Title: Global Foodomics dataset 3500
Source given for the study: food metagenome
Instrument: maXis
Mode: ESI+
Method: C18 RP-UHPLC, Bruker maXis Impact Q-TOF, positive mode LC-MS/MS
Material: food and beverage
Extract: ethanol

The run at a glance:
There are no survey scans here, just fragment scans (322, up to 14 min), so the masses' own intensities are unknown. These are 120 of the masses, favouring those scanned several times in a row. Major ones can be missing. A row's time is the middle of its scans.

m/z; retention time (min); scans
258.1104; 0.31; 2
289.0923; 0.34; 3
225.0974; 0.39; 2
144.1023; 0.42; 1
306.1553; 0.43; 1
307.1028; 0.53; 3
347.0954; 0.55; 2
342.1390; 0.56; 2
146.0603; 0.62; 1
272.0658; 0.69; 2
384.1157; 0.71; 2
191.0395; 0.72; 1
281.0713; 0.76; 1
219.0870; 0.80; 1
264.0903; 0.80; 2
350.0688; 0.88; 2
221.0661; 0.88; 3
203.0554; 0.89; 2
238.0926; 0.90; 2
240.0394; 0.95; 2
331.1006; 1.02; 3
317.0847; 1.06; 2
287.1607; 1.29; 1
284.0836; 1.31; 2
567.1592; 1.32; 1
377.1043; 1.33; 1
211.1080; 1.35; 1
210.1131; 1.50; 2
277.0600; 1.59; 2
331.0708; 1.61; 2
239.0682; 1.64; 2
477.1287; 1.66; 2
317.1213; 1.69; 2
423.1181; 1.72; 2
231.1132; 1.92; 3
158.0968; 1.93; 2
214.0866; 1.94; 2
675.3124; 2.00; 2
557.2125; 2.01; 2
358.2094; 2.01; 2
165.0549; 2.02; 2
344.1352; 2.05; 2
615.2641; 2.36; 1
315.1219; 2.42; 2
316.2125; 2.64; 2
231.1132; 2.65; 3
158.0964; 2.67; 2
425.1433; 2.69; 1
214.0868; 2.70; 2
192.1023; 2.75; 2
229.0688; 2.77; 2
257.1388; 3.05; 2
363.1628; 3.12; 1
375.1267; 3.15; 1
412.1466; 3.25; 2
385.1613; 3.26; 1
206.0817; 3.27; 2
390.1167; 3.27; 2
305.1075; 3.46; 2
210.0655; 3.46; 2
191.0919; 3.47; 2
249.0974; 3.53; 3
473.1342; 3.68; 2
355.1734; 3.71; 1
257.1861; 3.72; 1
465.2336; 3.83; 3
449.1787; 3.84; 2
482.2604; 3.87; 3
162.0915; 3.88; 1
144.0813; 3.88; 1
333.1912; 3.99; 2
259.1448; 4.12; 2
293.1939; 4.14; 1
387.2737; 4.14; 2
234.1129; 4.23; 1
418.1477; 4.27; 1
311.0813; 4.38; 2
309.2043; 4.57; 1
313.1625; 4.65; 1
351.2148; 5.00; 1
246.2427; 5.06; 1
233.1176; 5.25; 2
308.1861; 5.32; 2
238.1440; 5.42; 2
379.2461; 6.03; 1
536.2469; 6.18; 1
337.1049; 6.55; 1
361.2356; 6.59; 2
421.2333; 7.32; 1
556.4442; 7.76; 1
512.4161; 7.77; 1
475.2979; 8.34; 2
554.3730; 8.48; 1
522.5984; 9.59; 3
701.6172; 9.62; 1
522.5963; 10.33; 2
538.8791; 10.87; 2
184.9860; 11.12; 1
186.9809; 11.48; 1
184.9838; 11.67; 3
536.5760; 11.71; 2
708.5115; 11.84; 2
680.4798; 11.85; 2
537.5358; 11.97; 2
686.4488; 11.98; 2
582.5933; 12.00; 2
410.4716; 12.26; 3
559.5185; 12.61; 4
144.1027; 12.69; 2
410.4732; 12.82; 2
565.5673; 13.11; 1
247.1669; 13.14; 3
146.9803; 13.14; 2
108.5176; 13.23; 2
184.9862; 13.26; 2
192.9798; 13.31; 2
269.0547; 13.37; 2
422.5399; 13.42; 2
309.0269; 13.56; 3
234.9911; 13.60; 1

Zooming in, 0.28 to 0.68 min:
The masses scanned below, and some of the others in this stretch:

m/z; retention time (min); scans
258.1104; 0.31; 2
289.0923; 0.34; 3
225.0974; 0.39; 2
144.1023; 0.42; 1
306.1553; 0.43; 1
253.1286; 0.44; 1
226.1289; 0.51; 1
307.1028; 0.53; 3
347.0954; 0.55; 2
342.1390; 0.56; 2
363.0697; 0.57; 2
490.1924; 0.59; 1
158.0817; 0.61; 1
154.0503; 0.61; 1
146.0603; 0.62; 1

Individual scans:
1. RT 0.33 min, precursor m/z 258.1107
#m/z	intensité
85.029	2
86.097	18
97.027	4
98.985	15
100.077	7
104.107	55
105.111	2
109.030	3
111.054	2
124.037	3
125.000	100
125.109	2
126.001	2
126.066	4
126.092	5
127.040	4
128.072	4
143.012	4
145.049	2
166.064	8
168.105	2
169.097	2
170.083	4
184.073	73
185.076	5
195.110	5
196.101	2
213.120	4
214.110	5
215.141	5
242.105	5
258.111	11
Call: Ion formula C8H21NO6P+; adduct and structure open. Likely class: Glycerophospholipids.
Peak formulas, by exact mass: 258.111 C8H21NO6P+ (precursor) | 184.073 C5H15NO4P+ loss of C3H6O2 | 166.064 C5H13NO3P+ loss of C3H8O3 | 126.092 C7H12NO+ | 125.000 C2H6O4P+ | 104.107 C5H14NO+ | 98.985 H4O4P+ | 86.097 C5H12N+

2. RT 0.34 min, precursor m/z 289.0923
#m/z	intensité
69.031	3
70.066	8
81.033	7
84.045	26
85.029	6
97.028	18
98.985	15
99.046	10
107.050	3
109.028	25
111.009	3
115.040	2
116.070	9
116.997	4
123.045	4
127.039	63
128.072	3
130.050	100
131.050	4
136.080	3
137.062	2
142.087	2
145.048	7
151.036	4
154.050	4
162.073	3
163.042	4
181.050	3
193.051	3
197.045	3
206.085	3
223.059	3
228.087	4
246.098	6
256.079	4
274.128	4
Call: Ion formula C12H17O8+; adduct and structure open. A better scan would help confirm this. Much of the strong signal is not assigned to this ion.

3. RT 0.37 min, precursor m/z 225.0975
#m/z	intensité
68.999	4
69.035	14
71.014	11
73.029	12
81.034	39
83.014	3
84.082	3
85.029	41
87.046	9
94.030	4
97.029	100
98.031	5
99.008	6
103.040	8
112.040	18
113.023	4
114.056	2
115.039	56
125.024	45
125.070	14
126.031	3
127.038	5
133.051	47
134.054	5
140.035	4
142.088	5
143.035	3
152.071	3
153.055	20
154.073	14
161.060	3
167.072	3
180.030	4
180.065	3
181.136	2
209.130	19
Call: Tentative composition C8H17O7+. A better scan would help confirm this.
Peak formulas, by exact mass: 153.055 C8H9O3+ | 133.051 C5H9O4+ loss of C3H8O3 | 127.038 C6H7O3+ | 125.024 C6H5O3+ | 115.039 C5H7O3+ | 103.040 C4H7O3+ | 99.008 C4H3O3+ | 97.029 C5H5O2+ | 85.029 C4H5O2+ | 81.034 C5H5O+ | 73.029 C3H5O2+

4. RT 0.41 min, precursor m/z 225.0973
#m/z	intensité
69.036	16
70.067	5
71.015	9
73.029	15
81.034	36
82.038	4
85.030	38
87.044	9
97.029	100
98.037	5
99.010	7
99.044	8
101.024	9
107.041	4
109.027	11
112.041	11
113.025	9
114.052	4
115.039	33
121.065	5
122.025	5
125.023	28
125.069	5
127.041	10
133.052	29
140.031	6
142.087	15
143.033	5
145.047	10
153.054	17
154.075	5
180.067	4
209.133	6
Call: Tentative composition C8H17O7+. A better scan would help confirm this.
Peak formulas, by exact mass: 143.033 C6H7O4+ | 125.023 C6H5O3+ | 115.039 C5H7O3+ | 101.024 C4H5O3+ | 99.044 C5H7O2+ | 97.029 C5H5O2+ | 87.044 C4H7O2+ | 81.034 C5H5O+ | 73.029 C3H5O2+

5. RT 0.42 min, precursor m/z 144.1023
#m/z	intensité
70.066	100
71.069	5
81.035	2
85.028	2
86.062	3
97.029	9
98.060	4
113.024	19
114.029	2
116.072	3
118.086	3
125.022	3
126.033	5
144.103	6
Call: Tentative composition C7H14NO2+.

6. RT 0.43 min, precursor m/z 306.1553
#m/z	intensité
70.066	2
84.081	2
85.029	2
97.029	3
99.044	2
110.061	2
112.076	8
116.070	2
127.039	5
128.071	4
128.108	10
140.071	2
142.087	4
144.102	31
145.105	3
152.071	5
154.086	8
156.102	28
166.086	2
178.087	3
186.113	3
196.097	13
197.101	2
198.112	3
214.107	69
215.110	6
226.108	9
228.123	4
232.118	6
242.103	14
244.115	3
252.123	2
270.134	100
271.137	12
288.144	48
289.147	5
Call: Likely formula C13H23NO7 ([M+H]+, ion C13H24NO7+). Likely class: Carboxylic acids and derivatives.
Peak formulas, by exact mass: 288.144 C13H22NO6+ loss of H2O | 270.134 C13H20NO5+ loss of 2 H2O | 242.103 C11H16NO5+ | 232.118 C10H18NO5+ loss of C3H6O2 | 228.123 C11H18NO4+ loss of C2H6O3 | 226.108 C11H16NO4+ | 214.107 C10H16NO4+ loss of C3H8O3 | 196.097 C10H14NO3+ | 156.102 C8H14NO2+ | 154.086 C8H12NO2+ | 152.071 C8H10NO2+ | 144.102 C7H14NO2+ | 142.087 C7H12NO2+ | 128.108 C7H14NO+ | 127.039 C6H7O3+ | 112.076 C6H10NO+
Ranked candidates for C13H23NO7 [M+H]+: CCOC(=O)C1CCCN1CC(=O)C(O)C(O)C(O)CO (in silico) (0.15) | CCOC(=O)C1CCCN1CC1(O)OC(CO)C(O)C1O (in silico) (0.03) | CCOC(=O)C1CCCN1CC1(O)OCC(O)C(O)C1O (in silico) (0.03) | none of these (0.79)

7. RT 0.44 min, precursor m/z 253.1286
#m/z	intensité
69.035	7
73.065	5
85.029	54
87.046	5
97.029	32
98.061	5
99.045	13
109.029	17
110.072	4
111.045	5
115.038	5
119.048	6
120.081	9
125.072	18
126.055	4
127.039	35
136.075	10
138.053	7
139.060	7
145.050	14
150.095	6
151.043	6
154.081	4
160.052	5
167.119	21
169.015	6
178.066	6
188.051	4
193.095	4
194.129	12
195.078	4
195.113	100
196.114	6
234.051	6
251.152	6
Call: Likely formula C10H20O7 ([M+H]+, ion C10H21O7+). Much of the strong signal is not assigned to this ion.

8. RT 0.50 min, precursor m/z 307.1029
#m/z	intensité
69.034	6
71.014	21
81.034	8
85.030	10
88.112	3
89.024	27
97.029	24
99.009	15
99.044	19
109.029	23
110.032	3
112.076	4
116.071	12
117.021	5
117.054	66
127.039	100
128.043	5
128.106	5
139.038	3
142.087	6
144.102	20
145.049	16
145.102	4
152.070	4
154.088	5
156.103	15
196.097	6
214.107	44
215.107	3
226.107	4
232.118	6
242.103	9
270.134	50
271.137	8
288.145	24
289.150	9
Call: Tentative composition C12H19O9+.
Peak formulas, by exact mass: 145.049 C6H9O4+ | 127.039 C6H7O3+ | 117.054 C5H9O3+ | 109.029 C6H5O2+ | 99.044 C5H7O2+ | 99.009 C4H3O3+ | 97.029 C5H5O2+ | 89.024 C3H5O3+ | 81.034 C5H5O+ | 71.014 C3H3O2+ | 69.034 C4H5O+

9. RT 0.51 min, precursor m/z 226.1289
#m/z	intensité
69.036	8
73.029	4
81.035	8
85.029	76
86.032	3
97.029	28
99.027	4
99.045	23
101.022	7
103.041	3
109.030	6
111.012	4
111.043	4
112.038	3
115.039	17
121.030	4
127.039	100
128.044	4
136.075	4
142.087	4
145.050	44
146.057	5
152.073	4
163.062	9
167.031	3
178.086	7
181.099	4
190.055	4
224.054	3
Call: Likely formula C8H16O6 ([M+NH4]+, ion C8H20NO6+).
Peak formulas, by exact mass: 145.050 C6H9O4+ | 127.039 C6H7O3+ | 115.039 C5H7O3+ | 97.029 C5H5O2+ | 85.029 C4H5O2+
Ranked candidates for C8H16O6 [M+NH4]+: Eleutheroside C, CCOC1OC(CO)C(O)C(O)C1O (0.45) | Ethyl beta-d-galactofuranoside, CCOC1OC(C(O)CO)C(O)C1O (0.13) | none of these (0.42)

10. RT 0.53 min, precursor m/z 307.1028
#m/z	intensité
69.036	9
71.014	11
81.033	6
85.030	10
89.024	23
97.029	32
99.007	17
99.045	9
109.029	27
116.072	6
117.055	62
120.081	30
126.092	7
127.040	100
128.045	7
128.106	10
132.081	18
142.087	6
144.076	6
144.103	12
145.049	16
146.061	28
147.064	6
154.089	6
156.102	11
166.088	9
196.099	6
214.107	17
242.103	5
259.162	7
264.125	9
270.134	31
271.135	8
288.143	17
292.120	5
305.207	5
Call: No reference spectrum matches. Formula: undetermined. Neutral losses: C6H10O5 to 145.049, C6H12O6 to 127.040. By mass alone: 156.102 C8H14NO2+, 126.092 C7H12NO+, 120.081 C8H10N+, 117.055 C5H9O3+, 109.029 C6H5O2+, 89.024 C3H5O3+, 81.033 C5H5O+.

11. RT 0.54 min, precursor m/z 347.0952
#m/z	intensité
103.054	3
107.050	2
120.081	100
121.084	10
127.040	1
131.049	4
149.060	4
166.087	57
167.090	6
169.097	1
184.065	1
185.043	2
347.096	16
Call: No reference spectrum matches. Candidate ion formulas, none certain: C21H16ClN2O+ 0.81. If right, neutral C21H15ClN2O, [M+H]+. Under C21H16ClN2O+: fragments: 131.049 C9H7O+, 120.081 C8H10N+.

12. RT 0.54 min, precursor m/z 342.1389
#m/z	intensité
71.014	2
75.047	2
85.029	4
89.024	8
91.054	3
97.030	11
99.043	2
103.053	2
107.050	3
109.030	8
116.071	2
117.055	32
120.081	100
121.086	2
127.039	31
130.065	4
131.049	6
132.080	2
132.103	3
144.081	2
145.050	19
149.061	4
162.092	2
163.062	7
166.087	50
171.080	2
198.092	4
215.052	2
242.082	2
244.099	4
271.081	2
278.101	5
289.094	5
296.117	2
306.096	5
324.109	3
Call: Tentative composition C12H24NO10+.
Peak formulas, by exact mass: 166.087 C9H12NO2+ | 145.050 C6H9O4+ | 131.049 C9H7O+ | 127.039 C6H7O3+ | 117.055 C5H9O3+ | 109.030 C6H5O2+ | 85.029 C4H5O2+

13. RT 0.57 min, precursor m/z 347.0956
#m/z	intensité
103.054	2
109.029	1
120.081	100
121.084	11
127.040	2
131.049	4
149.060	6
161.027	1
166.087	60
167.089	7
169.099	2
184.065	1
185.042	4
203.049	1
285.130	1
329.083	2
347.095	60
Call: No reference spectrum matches. Formula: undetermined. By mass alone: 166.087 C9H12NO2+, 120.081 C8H10N+.

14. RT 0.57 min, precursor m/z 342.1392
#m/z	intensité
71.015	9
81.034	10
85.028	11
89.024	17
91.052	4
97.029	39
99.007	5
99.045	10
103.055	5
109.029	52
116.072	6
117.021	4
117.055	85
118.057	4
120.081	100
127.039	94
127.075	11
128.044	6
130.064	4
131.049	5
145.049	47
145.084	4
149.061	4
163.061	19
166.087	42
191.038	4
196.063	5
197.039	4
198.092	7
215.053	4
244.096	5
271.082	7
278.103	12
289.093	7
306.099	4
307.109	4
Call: Tentative composition C12H24NO10+.
Peak formulas, by exact mass: 271.082 C12H15O7+ | 166.087 C9H12NO2+ | 145.049 C6H9O4+ | 131.049 C9H7O+ | 127.075 C7H11O2+ | 127.039 C6H7O3+ | 117.055 C5H9O3+ | 109.029 C6H5O2+ | 103.055 C8H7+ | 99.007 C4H3O3+ | 97.029 C5H5O2+ | 89.024 C3H5O3+ | 85.028 C4H5O2+ | 81.034 C5H5O+

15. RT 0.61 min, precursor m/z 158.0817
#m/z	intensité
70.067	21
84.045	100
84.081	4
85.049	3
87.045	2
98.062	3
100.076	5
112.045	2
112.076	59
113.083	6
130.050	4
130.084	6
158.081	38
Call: Ion formula C7H12NO3+; adduct and structure open.
Peak formulas, by exact mass: 158.081 C7H12NO3+ (precursor) | 130.050 C5H8NO3+ loss of C2H4 | 112.076 C6H10NO+ loss of CH2O2 | 100.076 C5H10NO+ loss of C2H2O2 | 84.045 C4H6NO+ loss of C3H6O2
Ranked candidates for C7H11NO3 [M+H]+: 1-ethyl-5-oxopyrrolidine-2-carboxylic acid, CCN1C(=O)CCC1C(=O)O (0.13) | none of these (0.87)

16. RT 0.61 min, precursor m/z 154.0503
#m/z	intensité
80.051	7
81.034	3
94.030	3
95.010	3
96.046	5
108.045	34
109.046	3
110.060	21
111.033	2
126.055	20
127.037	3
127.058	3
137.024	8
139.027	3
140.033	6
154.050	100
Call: Likely formula C7H7NO3 ([M+H]+, ion C7H8NO3+). Likely class: Pyridines and derivatives.
Peak formulas, by exact mass: 154.050 C7H8NO3+ (precursor) | 137.024 C7H5O3+ loss of NH3 | 126.055 C6H8NO2+ loss of CO | 110.060 C6H8NO+ loss of CO2 | 108.045 C6H6NO+ loss of CH2O2 | 94.030 C5H4NO+ loss of C2H4O2 | 81.034 C5H5O+ loss of C2H3NO2
Ranked candidates for C7H7NO3 [M+H]+: 1-Methyl-6-oxo-1,6-dihydropyridine-3-carboxylic acid, Cn1cc(C(=O)O)ccc1=O (0.18) | none of these (0.82)

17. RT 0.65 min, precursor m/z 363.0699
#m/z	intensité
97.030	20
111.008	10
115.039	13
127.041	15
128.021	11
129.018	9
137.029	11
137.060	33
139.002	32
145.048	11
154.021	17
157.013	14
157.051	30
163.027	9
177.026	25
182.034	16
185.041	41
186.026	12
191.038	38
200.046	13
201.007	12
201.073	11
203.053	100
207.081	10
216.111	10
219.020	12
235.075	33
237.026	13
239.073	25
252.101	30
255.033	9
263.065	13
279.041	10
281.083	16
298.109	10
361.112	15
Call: Tentative composition C12H20KO10+. This ion alone may not settle the call.

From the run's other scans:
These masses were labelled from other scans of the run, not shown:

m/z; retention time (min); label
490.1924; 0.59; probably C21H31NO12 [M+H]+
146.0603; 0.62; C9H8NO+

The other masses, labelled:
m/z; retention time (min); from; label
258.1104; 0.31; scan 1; C8H21NO6P+
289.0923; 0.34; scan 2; probably C12H17O8+ (the spectrum may be mixed)
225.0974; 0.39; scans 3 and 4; tentatively C8H17O7+
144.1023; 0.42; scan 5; tentatively C7H14NO2+
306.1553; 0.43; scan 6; probably C13H23NO7 [M+H]+
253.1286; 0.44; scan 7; probably C10H20O7 [M+H]+ (the spectrum may be mixed)
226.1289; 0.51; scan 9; probably C8H16O6 [M+NH4]+
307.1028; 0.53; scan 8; tentatively C12H19O9+
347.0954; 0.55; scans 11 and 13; unknown
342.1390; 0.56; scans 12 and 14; tentatively C12H24NO10+
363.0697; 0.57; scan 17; tentatively C12H20KO10+
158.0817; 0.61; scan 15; C7H12NO3+
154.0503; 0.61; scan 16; probably C7H7NO3 [M+H]+